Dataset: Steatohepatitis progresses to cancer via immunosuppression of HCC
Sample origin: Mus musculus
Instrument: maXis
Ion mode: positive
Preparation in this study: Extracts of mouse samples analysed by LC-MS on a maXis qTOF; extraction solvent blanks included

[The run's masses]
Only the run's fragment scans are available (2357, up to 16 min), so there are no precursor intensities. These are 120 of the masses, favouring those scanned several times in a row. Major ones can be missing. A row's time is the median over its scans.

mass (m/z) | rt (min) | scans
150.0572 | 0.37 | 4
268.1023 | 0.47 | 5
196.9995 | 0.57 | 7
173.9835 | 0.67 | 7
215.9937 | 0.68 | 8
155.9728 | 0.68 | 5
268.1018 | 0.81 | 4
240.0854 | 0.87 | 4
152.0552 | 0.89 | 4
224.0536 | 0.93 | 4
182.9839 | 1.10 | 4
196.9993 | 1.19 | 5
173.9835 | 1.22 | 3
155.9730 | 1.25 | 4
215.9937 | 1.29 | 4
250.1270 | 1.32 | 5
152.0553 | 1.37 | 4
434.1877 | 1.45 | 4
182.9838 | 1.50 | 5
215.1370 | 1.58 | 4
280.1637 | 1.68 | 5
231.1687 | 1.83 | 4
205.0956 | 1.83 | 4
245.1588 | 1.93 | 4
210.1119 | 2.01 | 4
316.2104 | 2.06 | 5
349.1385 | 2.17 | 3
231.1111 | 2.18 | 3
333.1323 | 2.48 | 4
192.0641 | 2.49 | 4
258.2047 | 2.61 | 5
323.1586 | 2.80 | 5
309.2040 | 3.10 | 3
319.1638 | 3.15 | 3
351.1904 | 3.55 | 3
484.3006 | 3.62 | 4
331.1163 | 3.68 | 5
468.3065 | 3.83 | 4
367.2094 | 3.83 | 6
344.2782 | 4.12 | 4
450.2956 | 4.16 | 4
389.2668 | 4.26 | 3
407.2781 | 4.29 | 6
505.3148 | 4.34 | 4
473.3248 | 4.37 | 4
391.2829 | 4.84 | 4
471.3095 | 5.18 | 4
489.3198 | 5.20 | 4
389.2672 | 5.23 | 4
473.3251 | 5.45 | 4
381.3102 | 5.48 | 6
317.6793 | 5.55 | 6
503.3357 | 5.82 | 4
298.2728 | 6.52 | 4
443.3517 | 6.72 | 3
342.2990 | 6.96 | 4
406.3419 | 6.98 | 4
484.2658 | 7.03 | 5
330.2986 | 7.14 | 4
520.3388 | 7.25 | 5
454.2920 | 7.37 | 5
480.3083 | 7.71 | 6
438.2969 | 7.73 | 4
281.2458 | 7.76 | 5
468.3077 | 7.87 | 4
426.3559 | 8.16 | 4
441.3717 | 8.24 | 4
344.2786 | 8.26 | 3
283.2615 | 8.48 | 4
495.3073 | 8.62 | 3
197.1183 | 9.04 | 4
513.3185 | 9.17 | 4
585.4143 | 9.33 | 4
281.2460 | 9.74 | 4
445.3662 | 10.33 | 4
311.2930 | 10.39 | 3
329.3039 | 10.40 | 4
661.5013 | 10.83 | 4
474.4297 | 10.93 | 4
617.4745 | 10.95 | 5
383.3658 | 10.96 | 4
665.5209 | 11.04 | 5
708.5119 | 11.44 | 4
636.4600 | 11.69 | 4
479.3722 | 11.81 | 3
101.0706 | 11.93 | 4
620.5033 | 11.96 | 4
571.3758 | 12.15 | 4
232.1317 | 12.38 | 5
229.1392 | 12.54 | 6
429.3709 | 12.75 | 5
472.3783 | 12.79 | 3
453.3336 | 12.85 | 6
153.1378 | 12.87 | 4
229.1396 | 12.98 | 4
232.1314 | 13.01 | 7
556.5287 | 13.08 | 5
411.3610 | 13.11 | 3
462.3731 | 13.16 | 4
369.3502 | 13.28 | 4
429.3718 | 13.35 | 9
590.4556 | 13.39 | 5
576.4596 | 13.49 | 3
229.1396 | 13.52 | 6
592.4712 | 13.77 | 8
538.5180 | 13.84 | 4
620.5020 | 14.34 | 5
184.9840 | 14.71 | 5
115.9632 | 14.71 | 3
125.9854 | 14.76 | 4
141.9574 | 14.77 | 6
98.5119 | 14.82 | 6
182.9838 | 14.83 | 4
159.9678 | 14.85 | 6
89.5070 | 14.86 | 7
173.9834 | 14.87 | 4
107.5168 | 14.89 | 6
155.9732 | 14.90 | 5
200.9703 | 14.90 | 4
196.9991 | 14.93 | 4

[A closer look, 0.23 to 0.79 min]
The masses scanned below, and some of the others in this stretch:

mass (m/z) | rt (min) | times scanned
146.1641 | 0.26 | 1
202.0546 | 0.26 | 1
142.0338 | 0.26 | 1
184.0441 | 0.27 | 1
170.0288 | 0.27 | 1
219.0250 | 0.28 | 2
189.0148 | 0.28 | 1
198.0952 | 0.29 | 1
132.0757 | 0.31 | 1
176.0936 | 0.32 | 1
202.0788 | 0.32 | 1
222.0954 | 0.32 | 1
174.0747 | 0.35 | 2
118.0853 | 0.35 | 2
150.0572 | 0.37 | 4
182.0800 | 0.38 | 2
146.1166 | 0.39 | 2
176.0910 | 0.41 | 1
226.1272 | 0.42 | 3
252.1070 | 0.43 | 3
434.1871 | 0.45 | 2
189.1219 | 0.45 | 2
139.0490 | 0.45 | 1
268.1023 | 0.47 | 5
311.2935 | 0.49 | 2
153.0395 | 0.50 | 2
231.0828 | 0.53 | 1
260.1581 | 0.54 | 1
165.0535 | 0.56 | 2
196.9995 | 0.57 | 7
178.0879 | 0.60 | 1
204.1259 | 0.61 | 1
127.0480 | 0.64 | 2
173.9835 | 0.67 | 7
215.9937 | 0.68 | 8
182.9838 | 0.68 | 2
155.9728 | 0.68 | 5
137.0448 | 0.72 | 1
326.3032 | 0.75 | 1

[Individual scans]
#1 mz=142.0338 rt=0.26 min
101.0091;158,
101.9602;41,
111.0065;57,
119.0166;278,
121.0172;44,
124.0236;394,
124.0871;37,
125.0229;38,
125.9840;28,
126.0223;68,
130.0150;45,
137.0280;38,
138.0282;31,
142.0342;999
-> Losses from the precursor: H2O to 124.0236. No formula scored well. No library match.

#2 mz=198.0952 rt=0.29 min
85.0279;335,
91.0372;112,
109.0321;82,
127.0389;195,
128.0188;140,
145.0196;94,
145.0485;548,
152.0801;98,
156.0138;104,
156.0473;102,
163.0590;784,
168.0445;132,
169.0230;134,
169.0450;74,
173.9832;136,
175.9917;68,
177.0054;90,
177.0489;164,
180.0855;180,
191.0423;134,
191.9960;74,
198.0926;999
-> Losses from the precursor: C3H6 to 156.0473. By mass alone: 152.0801 C7H10N3O+. No formula scored well. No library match.

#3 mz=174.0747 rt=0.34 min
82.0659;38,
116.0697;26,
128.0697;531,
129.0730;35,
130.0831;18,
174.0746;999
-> Losses from the precursor: CH2O2 to 128.0697. Formula candidates: C7H12NO4+, score 0.87. Top candidate: [M+H]+ of C7H11NO4. Under C7H12NO4+: fragments: 128.0697 C6H10NO2+, 116.0697 C5H10NO2+. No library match.

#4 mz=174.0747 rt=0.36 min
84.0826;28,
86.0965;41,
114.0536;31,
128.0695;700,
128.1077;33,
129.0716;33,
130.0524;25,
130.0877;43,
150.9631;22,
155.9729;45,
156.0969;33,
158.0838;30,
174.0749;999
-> Losses from the precursor: CH2O2 to 128.0695. Formula candidates: C7H12NO4+, score 0.73. Top candidate: [M+H]+ of C7H11NO4. Under C7H12NO4+: peaks explained: 128.0695 C6H10NO2+, 114.0536 C5H8NO2+, 86.0965 C5H12N+. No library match.

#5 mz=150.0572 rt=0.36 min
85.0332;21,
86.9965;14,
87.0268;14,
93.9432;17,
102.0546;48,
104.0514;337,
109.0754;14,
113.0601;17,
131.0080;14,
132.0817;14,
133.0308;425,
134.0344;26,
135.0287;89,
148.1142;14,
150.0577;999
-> Likely Methionine, CSCCC(N)C(=O)O (C5H11NO2S, [M+H]+). Class: Carboxylic acids and derivatives. This scan alone may not settle the call.
Annotated peaks:
  102.0546 C4H8NO2+ loss of CH4S
  104.0514 C4H10NS+ loss of CH2O2
  133.0308 C5H9O2S+ loss of NH3
  150.0577 precursor
Structure candidates for C5H11NO2S [M+H]+, most likely first:
  Methionine, CSCCC(N)C(=O)O, p=0.82
  something else, p=0.18

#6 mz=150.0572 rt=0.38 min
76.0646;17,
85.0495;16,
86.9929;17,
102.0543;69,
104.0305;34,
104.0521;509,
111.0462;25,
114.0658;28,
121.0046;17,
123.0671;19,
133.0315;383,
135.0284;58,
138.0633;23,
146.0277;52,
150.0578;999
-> Likely Methionine, CSCCC(N)C(=O)O (C5H11NO2S, [M+H]+). Class: Carboxylic acids and derivatives. This scan alone may not settle the call.
Annotated peaks:
  102.0543 C4H8NO2+ loss of CH4S
  104.0521 C4H10NS+ loss of CH2O2
  133.0315 C5H9O2S+ loss of NH3
  150.0578 precursor
Structure candidates for C5H11NO2S [M+H]+, most likely first:
  Methionine, CSCCC(N)C(=O)O, p=0.81
  something else, p=0.19

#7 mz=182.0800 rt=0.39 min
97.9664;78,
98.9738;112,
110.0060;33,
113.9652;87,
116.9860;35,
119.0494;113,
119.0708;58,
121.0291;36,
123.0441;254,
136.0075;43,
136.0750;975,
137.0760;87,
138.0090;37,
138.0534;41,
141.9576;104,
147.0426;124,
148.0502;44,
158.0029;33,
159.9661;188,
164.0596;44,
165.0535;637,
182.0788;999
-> Tentatively Tyrosine, NC(Cc1ccc(O)cc1)C(=O)O (C9H11NO3, [M+H]+). Class: Carboxylic acids and derivatives.
Annotated peaks:
  119.0494 C8H7O+ loss of CH5NO2
  123.0441 C7H7O2+ loss of C2H5NO
  136.0750 C8H10NO+ loss of CH2O2
  138.0534 C7H8NO2+ loss of C2H4O
  147.0426 C9H7O2+ loss of H2O + NH3
  165.0535 C9H9O3+ loss of NH3
  182.0788 precursor
Structure candidates for C9H11NO3 [M+H]+, most likely first:
  Tyrosine, NC(Cc1ccc(O)cc1)C(=O)O, p=0.64
  something else, p=0.36

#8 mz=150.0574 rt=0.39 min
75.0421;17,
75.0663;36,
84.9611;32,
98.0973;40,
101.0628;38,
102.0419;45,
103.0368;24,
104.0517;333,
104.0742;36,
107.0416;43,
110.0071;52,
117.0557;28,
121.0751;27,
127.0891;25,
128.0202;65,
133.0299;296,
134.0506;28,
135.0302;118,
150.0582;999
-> Ion formula C5H12NO2S+; adduct and structure open. This scan alone may not settle the call.

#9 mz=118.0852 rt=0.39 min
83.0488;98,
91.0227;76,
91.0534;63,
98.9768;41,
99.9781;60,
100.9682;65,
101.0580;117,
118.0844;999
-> Ion formula C5H12NO2+; adduct and structure open. This scan alone may not settle the call.

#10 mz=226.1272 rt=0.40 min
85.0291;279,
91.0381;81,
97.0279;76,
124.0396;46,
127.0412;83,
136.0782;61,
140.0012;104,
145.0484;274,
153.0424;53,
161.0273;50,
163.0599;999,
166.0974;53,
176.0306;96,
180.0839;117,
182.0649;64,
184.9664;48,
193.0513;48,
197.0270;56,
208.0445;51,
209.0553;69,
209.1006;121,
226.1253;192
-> Ion C8H20NO6+, likely [M+NH4]+ of C8H16O6; structure open. This scan alone may not settle the call.
Annotated peaks:
  91.0381 C3H7O3+
  97.0279 C5H5O2+
  145.0484 C6H9O4+
  163.0599 C6H11O5+
  182.0649 C5H12NO6+ loss of C3H8
  209.1006 C8H17O6+ loss of NH3
  226.1253 precursor
Structure candidates for C8H16O6 [M+NH4]+, most likely first:
  Eleutheroside C, CCOC1OC(CO)C(O)C(O)C1O, p=0.31
  Ethyl alpha-fructofuranoside, CCOC1(CO)OC(CO)C(O)C1O, p=0.03
  something else, p=0.66

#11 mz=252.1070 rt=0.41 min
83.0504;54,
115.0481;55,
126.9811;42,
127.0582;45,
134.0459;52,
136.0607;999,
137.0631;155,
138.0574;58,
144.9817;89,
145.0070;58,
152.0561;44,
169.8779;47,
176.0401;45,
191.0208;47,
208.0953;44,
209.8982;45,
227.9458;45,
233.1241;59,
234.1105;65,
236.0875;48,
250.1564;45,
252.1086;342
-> Ion C10H14N5O3+, likely [M+H]+ of C10H13N5O3; structure open. This scan alone may not settle the call.
Annotated peaks:
  134.0459 C5H4N5+
  136.0607 C5H6N5+
  152.0561 C5H6N5O+
  252.1086 precursor
Structure candidates for C10H13N5O3 [M+H]+, most likely first:
  cordycepin, Nc1ncnc2c1ncn2C1OC(CO)CC1O, p=0.23
  5'-deoxyadenosine, CC1OC(n2cnc3c(N)ncnc32)C(O)C1O, p=0.05
  Deoxyadenosine, Nc1ncnc2c1ncn2C1CC(O)C(CO)O1, p=0.04
  Oxetanocin A, Nc1ncnc2c1ncn2C1OC(CO)C1CO, p=0.04
  Nc1ncnc2c1ncn2C1OCC(CO)C1O, p=0.03
  something else, p=0.61

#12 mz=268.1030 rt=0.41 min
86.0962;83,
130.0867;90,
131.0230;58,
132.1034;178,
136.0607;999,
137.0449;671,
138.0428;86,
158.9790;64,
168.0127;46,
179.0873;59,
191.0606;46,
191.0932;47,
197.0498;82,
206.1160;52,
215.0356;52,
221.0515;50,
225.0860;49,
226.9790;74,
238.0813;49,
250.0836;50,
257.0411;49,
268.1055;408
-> Tentatively Adenosine, Nc1ncnc2c1ncn2C1OC(CO)C(O)C1O or a related isomer (C10H13N5O4, [M+H]+).
Annotated peaks:
  136.0607 C5H6N5+
  137.0449 C5H5N4O+
  268.1055 precursor
Structure candidates for C10H13N5O4 [M+H]+, most likely first:
  Adenosine, Nc1ncnc2c1ncn2C1OC(CO)C(O)C1O, p=0.26
  2-(6-aminopurin-9-yl)-5-methoxyoxolane-3,4-diol, COC1OC(n2cnc3c(N)ncnc32)C(O)C1O, p=0.05
  2-(hydroxymethyl)-5-(2-imino-1H-purin-9-yl)oxolane-3,4-diol, N=c1nc2c(c[nH]1)ncn2C1OC(CO)C(O)C1O, p=0.04
  2-(6-aminopurin-9-yl)oxane-3,4,5-triol, Nc1ncnc2c1ncn2C1OCC(O)C(O)C1O, p=0.03
  something else, p=0.62

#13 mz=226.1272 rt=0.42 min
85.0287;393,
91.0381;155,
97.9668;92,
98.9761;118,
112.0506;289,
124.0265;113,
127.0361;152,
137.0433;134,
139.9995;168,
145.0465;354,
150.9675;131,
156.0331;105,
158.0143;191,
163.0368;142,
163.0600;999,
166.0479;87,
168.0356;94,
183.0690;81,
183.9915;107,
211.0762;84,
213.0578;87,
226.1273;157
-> Ion formula probably C8H20NO6+.
Annotated peaks:
  85.0287 C4H5O2+
  91.0381 C3H7O3+
  137.0433 C4H9O5+ loss of C4H11NO
  163.0600 C6H11O5+
  226.1273 precursor
Structure candidates for C8H16O6 [M+NH4]+, most likely first:
  Eleutheroside C, CCOC1OC(CO)C(O)C(O)C1O, p=0.48
  something else, p=0.52

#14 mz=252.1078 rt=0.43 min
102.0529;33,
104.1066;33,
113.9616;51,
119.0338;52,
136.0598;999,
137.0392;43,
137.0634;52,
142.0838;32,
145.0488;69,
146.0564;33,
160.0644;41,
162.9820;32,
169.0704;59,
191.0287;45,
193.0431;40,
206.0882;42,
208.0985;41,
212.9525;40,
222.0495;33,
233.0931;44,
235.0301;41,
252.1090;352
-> Ion formula probably C10H14N5O3+.

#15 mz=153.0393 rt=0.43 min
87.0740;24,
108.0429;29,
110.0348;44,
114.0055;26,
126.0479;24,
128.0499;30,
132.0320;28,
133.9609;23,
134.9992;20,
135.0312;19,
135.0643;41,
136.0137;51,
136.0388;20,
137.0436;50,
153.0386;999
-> Ion formula C5H5N4O2+; adduct and structure open. This scan alone may not settle the call.

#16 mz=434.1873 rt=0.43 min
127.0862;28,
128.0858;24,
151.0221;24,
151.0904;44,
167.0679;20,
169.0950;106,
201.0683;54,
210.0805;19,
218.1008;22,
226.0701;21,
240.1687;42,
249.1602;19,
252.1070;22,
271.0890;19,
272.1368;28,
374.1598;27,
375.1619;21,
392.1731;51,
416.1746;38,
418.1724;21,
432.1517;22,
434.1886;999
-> Losses from the precursor: H2O to 416.1746. By mass alone: 127.0862 C6H11N2O+. No formula scored well. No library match.

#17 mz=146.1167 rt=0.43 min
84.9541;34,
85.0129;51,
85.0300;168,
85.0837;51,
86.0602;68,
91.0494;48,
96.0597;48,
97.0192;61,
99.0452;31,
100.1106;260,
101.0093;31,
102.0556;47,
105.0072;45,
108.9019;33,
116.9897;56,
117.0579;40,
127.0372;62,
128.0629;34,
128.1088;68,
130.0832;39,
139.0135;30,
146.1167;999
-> Ion formula C7H16NO2+; adduct and structure open.

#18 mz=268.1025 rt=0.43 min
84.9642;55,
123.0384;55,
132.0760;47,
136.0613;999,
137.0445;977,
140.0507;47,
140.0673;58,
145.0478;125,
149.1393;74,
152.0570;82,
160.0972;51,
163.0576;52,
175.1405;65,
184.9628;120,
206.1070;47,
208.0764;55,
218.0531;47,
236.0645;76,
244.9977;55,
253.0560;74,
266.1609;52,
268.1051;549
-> Losses from the precursor: C5H8O4 to 136.0613. No formula scored well. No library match.

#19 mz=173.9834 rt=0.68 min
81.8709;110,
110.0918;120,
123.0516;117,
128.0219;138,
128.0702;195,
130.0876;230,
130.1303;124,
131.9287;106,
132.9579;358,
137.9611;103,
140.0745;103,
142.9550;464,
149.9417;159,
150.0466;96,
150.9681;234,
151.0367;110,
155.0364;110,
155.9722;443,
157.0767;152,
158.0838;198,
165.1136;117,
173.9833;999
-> Losses from the precursor: H2O to 155.9722, 2 H2O to 137.9611. No formula scored well. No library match.

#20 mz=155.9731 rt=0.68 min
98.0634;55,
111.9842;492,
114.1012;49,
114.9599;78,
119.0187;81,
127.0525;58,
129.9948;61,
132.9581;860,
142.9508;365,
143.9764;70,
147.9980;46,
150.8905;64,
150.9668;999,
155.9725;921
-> Likely inorganic or metal-containing ion.

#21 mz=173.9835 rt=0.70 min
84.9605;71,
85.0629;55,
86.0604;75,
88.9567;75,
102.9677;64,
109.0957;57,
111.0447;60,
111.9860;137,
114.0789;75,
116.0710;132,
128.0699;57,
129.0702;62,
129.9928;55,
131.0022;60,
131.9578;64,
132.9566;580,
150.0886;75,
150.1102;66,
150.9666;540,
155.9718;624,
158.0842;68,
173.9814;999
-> Losses from the precursor: H2O to 155.9718. No formula scored well. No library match.

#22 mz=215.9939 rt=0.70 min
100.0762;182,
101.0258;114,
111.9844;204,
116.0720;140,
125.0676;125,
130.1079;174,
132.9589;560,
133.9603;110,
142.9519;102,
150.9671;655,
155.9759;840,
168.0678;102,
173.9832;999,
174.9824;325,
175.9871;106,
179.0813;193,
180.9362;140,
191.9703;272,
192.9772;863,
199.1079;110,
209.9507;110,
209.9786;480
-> Likely inorganic or metal-containing ion. This scan alone may not settle the call.

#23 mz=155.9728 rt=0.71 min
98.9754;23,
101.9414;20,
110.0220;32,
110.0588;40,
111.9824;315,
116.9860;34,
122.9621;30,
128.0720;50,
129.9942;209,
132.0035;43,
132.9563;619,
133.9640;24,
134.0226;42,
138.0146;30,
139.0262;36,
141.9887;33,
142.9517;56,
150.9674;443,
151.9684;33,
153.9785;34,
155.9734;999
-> Likely inorganic or metal-containing ion.

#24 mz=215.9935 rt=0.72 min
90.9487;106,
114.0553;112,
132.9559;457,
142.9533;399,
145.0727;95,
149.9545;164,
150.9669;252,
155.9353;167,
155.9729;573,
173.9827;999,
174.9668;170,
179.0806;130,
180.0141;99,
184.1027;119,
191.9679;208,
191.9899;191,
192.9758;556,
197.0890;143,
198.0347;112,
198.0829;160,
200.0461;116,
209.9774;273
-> Likely inorganic or metal-containing ion. This scan alone may not settle the call.

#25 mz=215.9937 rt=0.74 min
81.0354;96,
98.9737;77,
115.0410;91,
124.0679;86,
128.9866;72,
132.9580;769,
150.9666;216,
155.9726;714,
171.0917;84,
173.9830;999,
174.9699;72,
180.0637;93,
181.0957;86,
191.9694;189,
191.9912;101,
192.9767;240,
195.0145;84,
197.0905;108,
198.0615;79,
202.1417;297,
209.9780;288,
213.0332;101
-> Likely inorganic or metal-containing ion. This scan alone may not settle the call.

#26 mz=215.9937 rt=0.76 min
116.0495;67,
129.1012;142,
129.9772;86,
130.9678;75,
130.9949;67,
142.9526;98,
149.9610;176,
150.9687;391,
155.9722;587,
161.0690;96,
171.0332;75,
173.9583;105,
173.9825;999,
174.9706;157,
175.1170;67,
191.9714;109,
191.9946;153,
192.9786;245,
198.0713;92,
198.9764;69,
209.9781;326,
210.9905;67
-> Likely inorganic or metal-containing ion. This scan alone may not settle the call.

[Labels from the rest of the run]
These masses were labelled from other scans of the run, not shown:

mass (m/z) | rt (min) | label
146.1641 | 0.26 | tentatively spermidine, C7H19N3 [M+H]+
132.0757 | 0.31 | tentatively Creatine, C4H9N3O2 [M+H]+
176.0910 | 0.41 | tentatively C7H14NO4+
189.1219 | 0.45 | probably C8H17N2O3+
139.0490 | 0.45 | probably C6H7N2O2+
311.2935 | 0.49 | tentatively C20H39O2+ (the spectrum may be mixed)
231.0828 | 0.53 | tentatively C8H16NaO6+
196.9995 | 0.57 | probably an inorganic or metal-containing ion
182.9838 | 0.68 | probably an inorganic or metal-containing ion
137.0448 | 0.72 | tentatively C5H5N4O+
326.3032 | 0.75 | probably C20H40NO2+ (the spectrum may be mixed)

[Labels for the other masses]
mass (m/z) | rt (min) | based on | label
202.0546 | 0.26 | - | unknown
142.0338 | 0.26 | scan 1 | unknown
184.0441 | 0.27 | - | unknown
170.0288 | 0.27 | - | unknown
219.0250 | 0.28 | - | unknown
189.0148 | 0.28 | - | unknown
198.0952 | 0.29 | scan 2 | unknown
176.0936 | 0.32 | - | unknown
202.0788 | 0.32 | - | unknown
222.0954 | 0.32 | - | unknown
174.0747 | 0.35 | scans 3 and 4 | unknown
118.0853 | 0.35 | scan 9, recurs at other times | probably C5H12NO2+ (perhaps background, or a peak's tail)
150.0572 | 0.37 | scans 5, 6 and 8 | likely Methionine, C5H11NO2S [M+H]+
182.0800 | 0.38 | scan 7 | tentatively Tyrosine, C9H11NO3 [M+H]+
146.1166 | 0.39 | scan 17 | probably C7H16NO2+
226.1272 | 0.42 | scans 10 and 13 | probably C8H16O6 [M+NH4]+
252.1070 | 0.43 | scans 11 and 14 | probably C10H13N5O3 [M+H]+
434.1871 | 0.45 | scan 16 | unknown
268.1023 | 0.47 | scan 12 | tentatively Adenosine or an isomer, C10H13N5O4 [M+H]+
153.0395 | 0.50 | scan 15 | probably C5H5N4O2+
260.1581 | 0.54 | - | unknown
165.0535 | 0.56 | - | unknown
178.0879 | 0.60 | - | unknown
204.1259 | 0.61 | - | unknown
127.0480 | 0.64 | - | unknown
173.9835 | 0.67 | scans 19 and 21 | unknown
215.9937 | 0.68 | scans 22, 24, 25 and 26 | probably an inorganic or metal-containing ion
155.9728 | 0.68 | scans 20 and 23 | probably an inorganic or metal-containing ion